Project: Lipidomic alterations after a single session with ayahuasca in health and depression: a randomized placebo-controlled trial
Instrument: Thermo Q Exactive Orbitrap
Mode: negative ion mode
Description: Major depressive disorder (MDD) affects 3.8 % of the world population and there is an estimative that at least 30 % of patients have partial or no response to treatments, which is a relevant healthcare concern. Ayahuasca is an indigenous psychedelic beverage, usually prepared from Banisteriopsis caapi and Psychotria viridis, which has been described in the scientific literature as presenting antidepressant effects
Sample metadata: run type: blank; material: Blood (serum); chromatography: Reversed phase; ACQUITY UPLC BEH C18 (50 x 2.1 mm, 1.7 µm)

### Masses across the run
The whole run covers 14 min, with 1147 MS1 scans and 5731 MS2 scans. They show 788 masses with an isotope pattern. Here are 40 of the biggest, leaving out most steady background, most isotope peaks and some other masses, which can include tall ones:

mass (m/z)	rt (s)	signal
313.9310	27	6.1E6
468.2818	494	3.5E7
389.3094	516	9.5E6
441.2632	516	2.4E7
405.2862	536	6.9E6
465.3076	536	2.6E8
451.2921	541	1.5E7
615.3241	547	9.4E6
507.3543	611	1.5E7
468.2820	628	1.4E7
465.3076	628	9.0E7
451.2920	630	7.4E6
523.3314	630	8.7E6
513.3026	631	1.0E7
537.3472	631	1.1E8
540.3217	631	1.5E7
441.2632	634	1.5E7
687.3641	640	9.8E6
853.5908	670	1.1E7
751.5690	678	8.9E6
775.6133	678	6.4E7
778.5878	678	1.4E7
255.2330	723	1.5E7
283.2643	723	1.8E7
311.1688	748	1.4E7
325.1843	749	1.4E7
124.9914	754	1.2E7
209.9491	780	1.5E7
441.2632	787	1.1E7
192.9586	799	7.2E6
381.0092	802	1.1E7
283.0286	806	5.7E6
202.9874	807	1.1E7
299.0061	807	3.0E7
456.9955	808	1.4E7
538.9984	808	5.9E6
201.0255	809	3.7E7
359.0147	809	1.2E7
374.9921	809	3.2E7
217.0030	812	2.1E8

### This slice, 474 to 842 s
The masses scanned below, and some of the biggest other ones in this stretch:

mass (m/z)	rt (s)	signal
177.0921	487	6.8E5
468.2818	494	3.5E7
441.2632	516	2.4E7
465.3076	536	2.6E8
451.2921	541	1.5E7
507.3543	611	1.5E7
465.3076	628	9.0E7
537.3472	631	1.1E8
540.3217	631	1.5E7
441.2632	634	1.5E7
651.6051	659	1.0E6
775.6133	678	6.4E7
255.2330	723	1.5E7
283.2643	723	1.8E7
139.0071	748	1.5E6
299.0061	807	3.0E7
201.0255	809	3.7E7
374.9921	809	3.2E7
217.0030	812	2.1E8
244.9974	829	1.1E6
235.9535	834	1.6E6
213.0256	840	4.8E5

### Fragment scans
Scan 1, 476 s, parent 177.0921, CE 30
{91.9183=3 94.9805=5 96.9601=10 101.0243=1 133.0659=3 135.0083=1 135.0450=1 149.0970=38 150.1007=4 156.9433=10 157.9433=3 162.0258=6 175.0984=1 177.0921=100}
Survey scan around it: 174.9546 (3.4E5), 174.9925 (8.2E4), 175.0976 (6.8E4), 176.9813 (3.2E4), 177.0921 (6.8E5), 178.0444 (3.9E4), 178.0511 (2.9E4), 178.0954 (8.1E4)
Ion C11H13O2-, likely [M-H]- of C11H14O2; structure open. Confidence 0.93.
Ranked candidates for C11H14O2 [M-H]-: 0.17 5-tert-butyl-2-hydroxybenzaldehyde, CC(C)(C)c1ccc(O)c(C=O)c1; 0.06 2-hydroxy-4-methyl-5-propan-2-ylbenzaldehyde, Cc1cc(O)c(C=O)cc1C(C)C; 0.05 3-tert-Butyl-2-hydroxybenzaldehyde, CC(C)(C)c1cccc(C=O)c1O; 0.72 other
Peak assignments: 133.0659 C9H9O- (C2H4O lost); 149.0970 C10H13O- (CO lost); 177.0921 precursor

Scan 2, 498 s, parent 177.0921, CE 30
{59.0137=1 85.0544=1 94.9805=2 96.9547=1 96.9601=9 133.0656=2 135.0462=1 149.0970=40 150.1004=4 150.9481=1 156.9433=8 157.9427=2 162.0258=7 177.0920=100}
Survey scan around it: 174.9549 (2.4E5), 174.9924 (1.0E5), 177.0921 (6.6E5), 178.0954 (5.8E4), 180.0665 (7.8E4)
Ion C11H13O2-, likely [M-H]- of C11H14O2; structure open. Confidence 0.92.
Ranked candidates for C11H14O2 [M-H]-: 0.13 5-tert-butyl-2-hydroxybenzaldehyde, CC(C)(C)c1ccc(O)c(C=O)c1; 0.05 3-tert-Butyl-2-hydroxybenzaldehyde, CC(C)(C)c1cccc(C=O)c1O; 0.04 2-hydroxy-4-methyl-5-propan-2-ylbenzaldehyde, Cc1cc(O)c(C=O)cc1C(C)C; 0.03 6-hydroxy-2-methyl-3-propan-2-ylbenzaldehyde, Cc1c(C(C)C)ccc(O)c1C=O; 0.03 2-hydroxy-3-methyl-6-propan-2-ylbenzaldehyde, Cc1ccc(C(C)C)c(C=O)c1O; 0.72 other
Peak assignments: 133.0656 C9H9O- (C2H4O lost); 149.0970 C10H13O- (CO lost); 177.0920 precursor

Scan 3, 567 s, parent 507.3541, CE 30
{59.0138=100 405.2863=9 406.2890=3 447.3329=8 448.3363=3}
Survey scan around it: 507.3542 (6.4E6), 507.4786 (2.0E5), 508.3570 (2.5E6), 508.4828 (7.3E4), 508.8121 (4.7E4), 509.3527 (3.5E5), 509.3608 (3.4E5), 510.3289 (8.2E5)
Formula only (level 4): ion C26H51O9-; adduct uncertain.
Peak assignments: 59.0138 C2H3O2-; 405.2863 C21H41O7-; 447.3329 C24H47O7- (C2H4O2 lost)

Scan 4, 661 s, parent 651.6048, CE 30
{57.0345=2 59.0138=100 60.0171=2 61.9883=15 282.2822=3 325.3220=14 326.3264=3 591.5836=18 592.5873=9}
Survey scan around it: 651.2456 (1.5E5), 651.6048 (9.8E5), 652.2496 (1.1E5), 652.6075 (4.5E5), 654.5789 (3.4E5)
Ion formula C40H79N2O4-; adduct and structure open. Confidence 0.93.
Peak assignments: 59.0138 C2H3O2-; 325.3220 C20H41N2O-; 591.5836 C38H75N2O2- (C2H4O2 lost)

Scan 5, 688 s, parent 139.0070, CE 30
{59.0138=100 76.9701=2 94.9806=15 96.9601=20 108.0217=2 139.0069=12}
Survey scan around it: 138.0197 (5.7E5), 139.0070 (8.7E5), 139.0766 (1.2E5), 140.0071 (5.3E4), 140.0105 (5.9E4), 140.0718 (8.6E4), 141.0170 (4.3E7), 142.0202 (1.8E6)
Ion C3H7O4S-, likely [M-H]- of C3H8O4S; structure open. Confidence 0.90.
Peak assignments: 59.0138 C2H3O2- (CH4O2S lost); 94.9806 CH3O3S- (C2H4O lost); 96.9601 HO4S- (C3H6 lost); 139.0069 precursor

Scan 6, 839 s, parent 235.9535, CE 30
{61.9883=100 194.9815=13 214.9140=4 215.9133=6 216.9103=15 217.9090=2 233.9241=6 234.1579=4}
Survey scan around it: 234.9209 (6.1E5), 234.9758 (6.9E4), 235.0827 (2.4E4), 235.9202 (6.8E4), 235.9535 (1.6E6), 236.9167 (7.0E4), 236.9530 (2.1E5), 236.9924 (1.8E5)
Likely inorganic or metal-containing ion. Confidence 0.80.

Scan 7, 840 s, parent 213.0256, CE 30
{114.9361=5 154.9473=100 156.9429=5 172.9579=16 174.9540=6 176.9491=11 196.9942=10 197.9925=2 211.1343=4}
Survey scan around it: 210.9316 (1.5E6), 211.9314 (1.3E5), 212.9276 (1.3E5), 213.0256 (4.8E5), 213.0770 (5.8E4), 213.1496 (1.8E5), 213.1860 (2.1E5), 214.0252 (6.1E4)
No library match. Formula candidates: C6H13O4S2- 0.29. The spectrum may be mixed.

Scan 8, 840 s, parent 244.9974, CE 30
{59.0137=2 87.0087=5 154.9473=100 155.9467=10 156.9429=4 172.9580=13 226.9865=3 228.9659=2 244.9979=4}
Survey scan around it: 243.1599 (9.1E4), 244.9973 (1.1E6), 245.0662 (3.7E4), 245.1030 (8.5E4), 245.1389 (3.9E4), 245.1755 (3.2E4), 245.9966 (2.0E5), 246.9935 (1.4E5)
Likely inorganic or metal-containing ion. Confidence 0.80.

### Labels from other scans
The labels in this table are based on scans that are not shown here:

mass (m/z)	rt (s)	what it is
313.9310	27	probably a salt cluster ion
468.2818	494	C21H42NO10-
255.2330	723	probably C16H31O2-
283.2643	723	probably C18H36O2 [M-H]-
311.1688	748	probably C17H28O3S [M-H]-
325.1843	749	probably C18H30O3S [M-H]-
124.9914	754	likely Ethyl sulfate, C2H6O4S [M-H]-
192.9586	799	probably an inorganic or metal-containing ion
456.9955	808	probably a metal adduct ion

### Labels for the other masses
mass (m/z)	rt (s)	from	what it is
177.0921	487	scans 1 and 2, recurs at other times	probably C11H14O2 [M-H]- (perhaps background, or a peak's tail)
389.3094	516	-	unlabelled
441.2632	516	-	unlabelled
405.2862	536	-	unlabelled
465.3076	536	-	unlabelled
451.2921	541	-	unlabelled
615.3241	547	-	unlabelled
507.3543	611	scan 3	C26H51O9-
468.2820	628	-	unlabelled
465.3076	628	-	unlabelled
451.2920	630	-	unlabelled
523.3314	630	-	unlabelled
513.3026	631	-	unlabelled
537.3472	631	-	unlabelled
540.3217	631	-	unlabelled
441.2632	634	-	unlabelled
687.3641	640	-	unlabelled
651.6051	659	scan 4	C40H79N2O4-
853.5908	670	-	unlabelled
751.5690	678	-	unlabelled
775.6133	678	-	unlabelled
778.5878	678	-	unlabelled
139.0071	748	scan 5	probably C3H8O4S [M-H]-
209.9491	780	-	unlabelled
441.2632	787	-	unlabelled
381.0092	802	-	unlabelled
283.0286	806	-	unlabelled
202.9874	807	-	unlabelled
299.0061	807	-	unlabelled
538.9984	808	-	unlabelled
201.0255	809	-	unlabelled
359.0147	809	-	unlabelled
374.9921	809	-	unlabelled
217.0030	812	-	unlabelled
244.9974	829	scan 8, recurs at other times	probably an inorganic or metal-containing ion (perhaps background, or a peak's tail)
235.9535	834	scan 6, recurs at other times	probably an inorganic or metal-containing ion (perhaps background, or a peak's tail)
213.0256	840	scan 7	unlabelled